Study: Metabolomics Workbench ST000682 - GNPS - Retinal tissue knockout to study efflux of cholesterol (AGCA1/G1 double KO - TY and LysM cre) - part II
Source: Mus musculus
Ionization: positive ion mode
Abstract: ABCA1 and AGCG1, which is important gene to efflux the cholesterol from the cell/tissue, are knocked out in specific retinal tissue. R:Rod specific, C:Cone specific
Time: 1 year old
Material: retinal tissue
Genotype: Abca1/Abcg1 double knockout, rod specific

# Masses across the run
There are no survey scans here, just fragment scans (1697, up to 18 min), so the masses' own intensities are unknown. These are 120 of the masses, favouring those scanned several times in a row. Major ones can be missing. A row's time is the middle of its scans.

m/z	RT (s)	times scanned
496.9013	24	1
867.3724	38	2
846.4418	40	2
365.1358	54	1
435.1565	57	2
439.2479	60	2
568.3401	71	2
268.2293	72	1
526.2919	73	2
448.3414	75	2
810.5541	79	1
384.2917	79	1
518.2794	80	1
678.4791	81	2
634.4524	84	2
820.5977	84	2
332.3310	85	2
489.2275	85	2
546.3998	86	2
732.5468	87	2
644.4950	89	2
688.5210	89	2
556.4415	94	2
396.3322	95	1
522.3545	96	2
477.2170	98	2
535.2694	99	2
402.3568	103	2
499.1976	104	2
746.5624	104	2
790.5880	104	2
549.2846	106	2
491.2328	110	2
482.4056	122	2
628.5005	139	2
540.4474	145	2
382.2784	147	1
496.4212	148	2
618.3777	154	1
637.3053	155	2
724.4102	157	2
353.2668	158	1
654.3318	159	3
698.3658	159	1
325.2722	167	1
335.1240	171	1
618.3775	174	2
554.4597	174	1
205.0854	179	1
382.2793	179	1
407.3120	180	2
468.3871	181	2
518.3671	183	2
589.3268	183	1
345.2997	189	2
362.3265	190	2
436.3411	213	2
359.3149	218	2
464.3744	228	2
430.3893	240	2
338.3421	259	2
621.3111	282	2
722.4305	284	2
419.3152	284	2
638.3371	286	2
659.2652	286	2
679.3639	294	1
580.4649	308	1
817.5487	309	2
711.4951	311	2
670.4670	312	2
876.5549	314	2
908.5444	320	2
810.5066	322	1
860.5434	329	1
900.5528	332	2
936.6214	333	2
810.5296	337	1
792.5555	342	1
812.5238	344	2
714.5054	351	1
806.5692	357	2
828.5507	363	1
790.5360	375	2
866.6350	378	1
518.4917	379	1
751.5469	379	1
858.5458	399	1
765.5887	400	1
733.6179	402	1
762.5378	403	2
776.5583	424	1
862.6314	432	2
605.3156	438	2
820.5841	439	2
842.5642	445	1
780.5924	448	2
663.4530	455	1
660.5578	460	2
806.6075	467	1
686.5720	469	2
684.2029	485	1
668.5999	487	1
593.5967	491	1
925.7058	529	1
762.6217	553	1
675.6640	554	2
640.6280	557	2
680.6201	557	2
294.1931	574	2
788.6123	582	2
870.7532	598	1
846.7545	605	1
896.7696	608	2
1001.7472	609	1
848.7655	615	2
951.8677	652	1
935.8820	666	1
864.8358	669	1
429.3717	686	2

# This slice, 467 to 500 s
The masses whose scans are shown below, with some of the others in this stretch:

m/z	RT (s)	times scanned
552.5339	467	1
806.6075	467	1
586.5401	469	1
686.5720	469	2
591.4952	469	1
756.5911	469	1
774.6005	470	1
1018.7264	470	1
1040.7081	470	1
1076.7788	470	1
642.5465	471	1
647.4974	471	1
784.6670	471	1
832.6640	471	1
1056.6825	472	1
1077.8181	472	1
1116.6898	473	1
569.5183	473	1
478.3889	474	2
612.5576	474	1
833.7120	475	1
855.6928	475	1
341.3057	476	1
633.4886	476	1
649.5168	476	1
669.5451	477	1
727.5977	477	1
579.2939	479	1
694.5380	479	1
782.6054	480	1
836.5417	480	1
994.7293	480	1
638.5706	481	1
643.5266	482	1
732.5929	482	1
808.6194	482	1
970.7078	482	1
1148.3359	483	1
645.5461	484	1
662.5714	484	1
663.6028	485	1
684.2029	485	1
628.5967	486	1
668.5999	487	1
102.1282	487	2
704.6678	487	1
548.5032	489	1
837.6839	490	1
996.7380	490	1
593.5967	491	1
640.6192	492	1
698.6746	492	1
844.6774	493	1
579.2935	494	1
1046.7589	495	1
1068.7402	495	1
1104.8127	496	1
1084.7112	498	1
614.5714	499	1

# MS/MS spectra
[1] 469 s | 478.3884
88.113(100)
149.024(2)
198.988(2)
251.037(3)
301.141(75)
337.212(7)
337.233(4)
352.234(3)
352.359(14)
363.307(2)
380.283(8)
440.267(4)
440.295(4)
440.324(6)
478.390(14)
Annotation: Ion formula probably C29H52NO4+. A better scan would help confirm this.
Peaks:
- 88.113: C5H14N+
- 352.359: C23H46NO+
- 478.390: C29H52NO4+ precursor

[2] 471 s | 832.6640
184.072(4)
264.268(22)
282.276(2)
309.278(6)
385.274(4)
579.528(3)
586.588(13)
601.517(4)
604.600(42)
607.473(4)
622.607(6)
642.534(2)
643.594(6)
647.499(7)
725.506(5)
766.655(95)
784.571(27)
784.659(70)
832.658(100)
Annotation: C48H91NNaO8+; most likely C48H91NO8 as [M+Na]+. No structure assigned. A better scan would help confirm this.
Peaks:
- 264.268: C18H34N+
- 309.278: C20H37O2+
- 385.274: C25H37O3+
- 832.658: C48H91NNaO8+ precursor

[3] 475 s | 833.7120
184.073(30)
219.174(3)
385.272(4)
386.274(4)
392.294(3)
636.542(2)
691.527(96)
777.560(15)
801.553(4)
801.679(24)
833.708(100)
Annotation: Ion formula probably C47H98N2O7P+.

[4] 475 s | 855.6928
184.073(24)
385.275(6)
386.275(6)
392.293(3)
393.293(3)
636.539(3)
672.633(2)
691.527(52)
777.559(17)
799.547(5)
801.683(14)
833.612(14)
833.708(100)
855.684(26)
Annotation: Ion formula probably C47H97N2NaO7P+. This ion alone may not settle the call. Some main peaks are unassigned, so the spectrum may be mixed.

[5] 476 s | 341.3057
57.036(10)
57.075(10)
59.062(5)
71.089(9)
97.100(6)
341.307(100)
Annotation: Composition C21H41O3+; not identified further.

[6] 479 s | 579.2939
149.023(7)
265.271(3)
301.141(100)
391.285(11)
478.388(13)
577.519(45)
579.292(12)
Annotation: Composition C32H44NaO8+; not identified further. A better scan would help confirm this.
Peaks:
- 149.023: C8H5O3+
- 391.285: C24H39O4+
- 579.292: C32H44NaO8+ precursor

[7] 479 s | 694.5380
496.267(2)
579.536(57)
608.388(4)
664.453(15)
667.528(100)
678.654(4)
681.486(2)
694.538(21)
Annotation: Likely the lipid PA 34:0 (C37H73O8P, [M+NH4]+).
Peaks:
- 667.528: C36H76O8P+ (HCN lost)
- 694.538: C37H77NO8P+ precursor

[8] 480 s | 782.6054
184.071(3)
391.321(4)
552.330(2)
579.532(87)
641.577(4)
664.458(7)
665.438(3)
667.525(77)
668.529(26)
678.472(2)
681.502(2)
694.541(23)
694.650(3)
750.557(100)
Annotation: Ion formula probably C45H85NO7P+.
Peaks:
- 579.532: C37H71O4+
- 694.541: C45H75O3P+•
- 750.557: C44H79O7P+•

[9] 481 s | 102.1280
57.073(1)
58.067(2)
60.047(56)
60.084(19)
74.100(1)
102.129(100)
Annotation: Ion formula probably C6H16N+.

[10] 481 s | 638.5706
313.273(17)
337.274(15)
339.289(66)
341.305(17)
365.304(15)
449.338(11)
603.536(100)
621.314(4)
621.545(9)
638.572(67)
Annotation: Level 3: DG 18:1_18:1 | C39H72O5 | [M+NH4]+.
Peaks:
- 313.273: C19H37O3+
- 337.274: C21H37O3+
- 339.289: C21H39O3+
- 341.305: C21H41O3+
- 365.304: C23H41O3+
- 603.536: C39H71O4+ (H2O + NH3 lost)
- 621.545: C39H73O5+ (NH3 lost)

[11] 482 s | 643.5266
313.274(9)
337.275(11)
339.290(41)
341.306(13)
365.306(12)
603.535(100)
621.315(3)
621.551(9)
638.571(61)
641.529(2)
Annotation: Elutes with scan 10, and the two masses fit one molecule, C39H72O5, as [M+NH4]+ there and [M+Na]+ here. That would make the ion C39H72NaO5+.
Peaks:
- 313.274: C19H37O3+
- 337.275: C21H37O3+
- 339.290: C21H39O3+
- 341.306: C21H41O3+
- 365.306: C23H41O3+

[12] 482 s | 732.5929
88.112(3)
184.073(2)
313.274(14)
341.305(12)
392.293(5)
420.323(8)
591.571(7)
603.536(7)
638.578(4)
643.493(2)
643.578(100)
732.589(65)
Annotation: Tentative formulas, best first: C48H78NO4+, score 0.23; C41H83NO7P+, score 0.20. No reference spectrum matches.

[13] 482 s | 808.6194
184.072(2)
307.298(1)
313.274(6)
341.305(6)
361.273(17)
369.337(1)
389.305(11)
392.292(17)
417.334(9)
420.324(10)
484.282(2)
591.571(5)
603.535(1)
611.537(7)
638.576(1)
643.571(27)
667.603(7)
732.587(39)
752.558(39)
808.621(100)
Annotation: Likely the lipid PE O-42:5 (C47H86NO7P, [M+H]+).
Peaks:
- 313.274: C19H37O3+
- 341.305: C21H41O3+
- 361.273: C23H37O3+
- 389.305: C25H41O3+
- 392.292: C20H43NO4P+
- 417.334: C27H45O3+
- 484.282: C25H43NO6P+
- 591.571: C39H75O3+
- 611.537: C41H71O3+
- 667.603: C45H79O3+
- 732.587: C41H83NO7P+ (C6H4 lost)
- 752.558: C43H79NO7P+ (C4H8 lost)
- 808.621: C47H87NO7P+ precursor

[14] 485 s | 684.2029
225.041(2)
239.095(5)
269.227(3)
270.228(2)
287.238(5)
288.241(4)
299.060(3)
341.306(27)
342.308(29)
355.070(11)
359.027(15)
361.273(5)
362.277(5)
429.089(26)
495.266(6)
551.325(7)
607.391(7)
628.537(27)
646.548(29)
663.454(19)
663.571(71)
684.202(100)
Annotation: Likely siloxane background ion. A better scan would help confirm this.

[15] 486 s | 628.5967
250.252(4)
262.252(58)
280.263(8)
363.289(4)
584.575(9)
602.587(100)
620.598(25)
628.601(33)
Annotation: Tentatively the lipid Cer 42:3;O2 (C42H79NO3, [M+H-H2O]+).
Peaks:
- 250.252: C17H32N+
- 262.252: C18H32N+
- 280.263: C18H34NO+
- 584.575: C40H74NO+ (C2H4O lost)
- 602.587: C40H76NO2+ (C2H2 lost)
- 628.601: C42H78NO2+ precursor

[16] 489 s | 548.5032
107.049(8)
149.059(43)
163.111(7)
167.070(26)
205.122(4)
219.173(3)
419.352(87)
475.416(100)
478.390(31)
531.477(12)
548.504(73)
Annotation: [M+NH4]+ of C35H62O3; probably Irganox 1076, CCCCCCCCCCCCCCCCCCOC(=O)CCc1cc(C(C)(C)C)c(O)c(C(C)(C)C)c1 or a near isomer.
Peaks:
- 107.049: C7H7O+
- 149.059: C9H9O2+
- 163.111: C11H15O+
- 167.070: C9H11O3+
- 419.352: C27H47O3+
- 475.416: C31H55O3+ (C4H11N lost)
- 531.477: C35H63O3+ (NH3 lost)
- 548.504: C35H66NO3+ precursor

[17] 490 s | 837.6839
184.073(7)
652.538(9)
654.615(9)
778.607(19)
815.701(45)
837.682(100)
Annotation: Ion formula probably C47H95N2NaO6P+.

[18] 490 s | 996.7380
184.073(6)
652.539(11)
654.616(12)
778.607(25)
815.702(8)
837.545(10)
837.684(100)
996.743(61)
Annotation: Ion formula probably C60H103NO8P+. A better scan would help confirm this.

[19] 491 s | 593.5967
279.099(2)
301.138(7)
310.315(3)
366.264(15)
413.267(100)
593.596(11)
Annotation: C38H77N2O2+; most likely C38H76N2O2 as [M+H]+. No structure assigned. Some main peaks are unassigned, so the spectrum may be mixed.

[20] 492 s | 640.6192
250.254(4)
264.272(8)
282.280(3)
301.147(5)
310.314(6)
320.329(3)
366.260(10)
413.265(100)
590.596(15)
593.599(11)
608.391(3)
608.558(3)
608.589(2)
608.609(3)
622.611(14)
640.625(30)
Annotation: Ion formula probably C40H82NO4+. Some main peaks are unassigned, so the spectrum may be mixed.

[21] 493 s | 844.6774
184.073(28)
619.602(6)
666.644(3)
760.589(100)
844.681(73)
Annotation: C48H95NO8P+; most likely C48H94NO8P as [M+H]+. No structure assigned.
Peaks:
- 184.073: C5H15NO4P+
- 619.602: C41H79O3+
- 760.589: C42H83NO8P+ (C6H12 lost)
- 844.681: C48H95NO8P+ precursor

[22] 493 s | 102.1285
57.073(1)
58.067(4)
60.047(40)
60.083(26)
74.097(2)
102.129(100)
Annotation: Ion formula probably C6H16N+.

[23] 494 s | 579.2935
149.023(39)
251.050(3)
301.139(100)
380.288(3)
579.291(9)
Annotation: Composition C32H44NaO8+; not identified further.
Peaks:
- 149.023: C8H5O3+
- 301.139: C16H22NaO4+
- 579.291: C32H44NaO8+ precursor

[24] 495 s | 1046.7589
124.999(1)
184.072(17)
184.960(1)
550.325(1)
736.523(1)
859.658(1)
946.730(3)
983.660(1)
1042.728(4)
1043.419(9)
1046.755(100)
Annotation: C64H105NO8P+; most likely C64H104NO8P as [M+H]+. No structure assigned.
Peaks:
- 124.999: C2H6O4P+
- 736.523: C42H75NO7P+
- 859.658: C52H92O7P+
- 1046.755: C64H105NO8P+ precursor

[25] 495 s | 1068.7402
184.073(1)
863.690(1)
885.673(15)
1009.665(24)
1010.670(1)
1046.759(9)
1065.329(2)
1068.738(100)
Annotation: Appears at about the same time as scan 24, and together they fit one molecule, C64H104NO8P, as [M+H]+ there and [M+Na]+ here. That would make the ion C64H104NNaO8P+.
Peaks:
- 1009.665: C61H95NaO8P+ (C3H9N lost)
- 1068.738: C64H104NNaO8P+ precursor

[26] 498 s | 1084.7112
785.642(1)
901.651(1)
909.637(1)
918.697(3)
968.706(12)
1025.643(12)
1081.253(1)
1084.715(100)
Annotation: Elutes with scan 24, and together they fit one molecule, C64H104NO8P, as [M+H]+ there and [M+K]+ here. Likely the lipid PC 56:12 (C64H104NO8P, [M+K]+). This ion alone may not settle the call.
Peaks:
- 1025.643: C61H95KO8P+ (C3H9N lost)
- 1084.715: C64H104KNO8P+ precursor

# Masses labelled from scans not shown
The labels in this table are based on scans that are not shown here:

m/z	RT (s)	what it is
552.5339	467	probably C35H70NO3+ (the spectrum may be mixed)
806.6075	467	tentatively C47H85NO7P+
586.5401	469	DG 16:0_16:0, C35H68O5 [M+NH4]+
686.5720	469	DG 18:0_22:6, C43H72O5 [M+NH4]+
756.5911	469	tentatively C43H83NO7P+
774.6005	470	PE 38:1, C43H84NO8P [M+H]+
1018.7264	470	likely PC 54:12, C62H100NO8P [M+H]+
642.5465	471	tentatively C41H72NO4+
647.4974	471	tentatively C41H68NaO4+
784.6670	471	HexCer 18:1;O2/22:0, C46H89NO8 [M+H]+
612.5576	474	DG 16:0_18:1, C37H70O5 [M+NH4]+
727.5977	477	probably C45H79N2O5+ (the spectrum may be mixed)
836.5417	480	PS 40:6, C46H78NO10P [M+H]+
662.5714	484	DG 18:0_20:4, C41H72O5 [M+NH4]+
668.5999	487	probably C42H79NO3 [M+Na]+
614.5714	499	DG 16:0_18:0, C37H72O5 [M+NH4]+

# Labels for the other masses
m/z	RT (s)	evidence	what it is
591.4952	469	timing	probably [M+Na]+ of the molecule that gives 586.5401 (DG 16:0_16:0)
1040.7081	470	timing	probably [M+Na]+ of the molecule that gives 1018.7264 (likely PC 54:12)
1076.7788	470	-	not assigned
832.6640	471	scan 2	probably C48H91NO8 [M+Na]+
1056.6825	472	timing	probably [M+K]+ of the molecule that gives 1018.7264 (likely PC 54:12)
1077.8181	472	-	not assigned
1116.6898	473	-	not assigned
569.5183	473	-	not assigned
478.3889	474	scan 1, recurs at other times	tentatively C29H52NO4+ (perhaps background, or a peak's tail)
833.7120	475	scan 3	tentatively C47H98N2O7P+
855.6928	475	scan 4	tentatively C47H97N2NaO7P+ (the spectrum may be mixed)
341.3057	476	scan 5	probably C21H41O3+
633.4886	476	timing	probably [M+K]+ of the molecule that gives 612.5576 (DG 16:0_18:1)
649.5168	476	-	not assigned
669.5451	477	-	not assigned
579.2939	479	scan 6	probably C32H44NaO8+
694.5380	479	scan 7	likely PA 34:0, C37H73O8P [M+NH4]+
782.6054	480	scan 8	tentatively C45H85NO7P+
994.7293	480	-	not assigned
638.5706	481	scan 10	DG 18:1_18:1, C39H72O5 [M+NH4]+
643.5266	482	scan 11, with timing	probably [M+Na]+ of the molecule that gives 638.5706 (DG 18:1_18:1)
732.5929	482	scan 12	not assigned
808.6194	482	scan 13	likely PE O-42:5, C47H86NO7P [M+H]+
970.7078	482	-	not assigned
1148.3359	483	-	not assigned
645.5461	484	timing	probably [M+H]+ of the molecule that gives 662.5714 (DG 18:0_20:4)
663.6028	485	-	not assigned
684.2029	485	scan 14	probably a siloxane background ion
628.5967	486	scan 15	tentatively Cer 42:3;O2, C42H79NO3 [M+H-H2O]+
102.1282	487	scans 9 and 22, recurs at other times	tentatively C6H16N+ (perhaps background, or a peak's tail)
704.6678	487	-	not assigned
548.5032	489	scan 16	likely Irganox 1076 or an isomer, C35H62O3 [M+NH4]+, usually a lab contaminant
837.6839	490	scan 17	tentatively C47H95N2NaO6P+
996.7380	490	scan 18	tentatively C60H103NO8P+
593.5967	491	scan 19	probably C38H76N2O2 [M+H]+ (the spectrum may be mixed)
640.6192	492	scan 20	tentatively C40H82NO4+ (the spectrum may be mixed)
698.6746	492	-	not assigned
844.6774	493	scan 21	probably C48H94NO8P [M+H]+
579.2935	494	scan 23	C32H44NaO8+
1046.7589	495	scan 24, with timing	probably [M+H]+ of the molecule that gives 1084.7112 (likely PC 56:12)
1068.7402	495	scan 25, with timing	probably [M+Na]+ of the molecule that gives 1084.7112 (likely PC 56:12)
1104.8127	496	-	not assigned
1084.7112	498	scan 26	likely PC 56:12, C64H104NO8P [M+K]+

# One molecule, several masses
- At 469 s, 2 masses probably come from one molecule, DG 16:0_16:0 (C35H68O5): 586.5401 [M+NH4]+ and 591.4952 [M+Na]+.
- At 470 s, 3 masses probably come from one molecule, likely PC 54:12 (C62H100NO8P): 1018.7264 [M+H]+, 1040.7081 [M+Na]+ and 1056.6825 [M+K]+.
- At 474 s, 2 masses probably come from one molecule, DG 16:0_18:1 (C37H70O5): 612.5576 [M+NH4]+ and 633.4886 [M+K]+.
- At 481 s, 2 masses probably come from one molecule, DG 18:1_18:1 (C39H72O5): 638.5706 [M+NH4]+ and 643.5266 [M+Na]+.
- At 484 s, 2 masses probably come from one molecule, DG 18:0_20:4 (C41H72O5): 662.5714 [M+NH4]+ and 645.5461 [M+H]+.
- At 498 s, 3 masses probably come from one molecule, likely PC 56:12 (C64H104NO8P): 1084.7112 [M+K]+, 1046.7589 [M+H]+ and 1068.7402 [M+Na]+.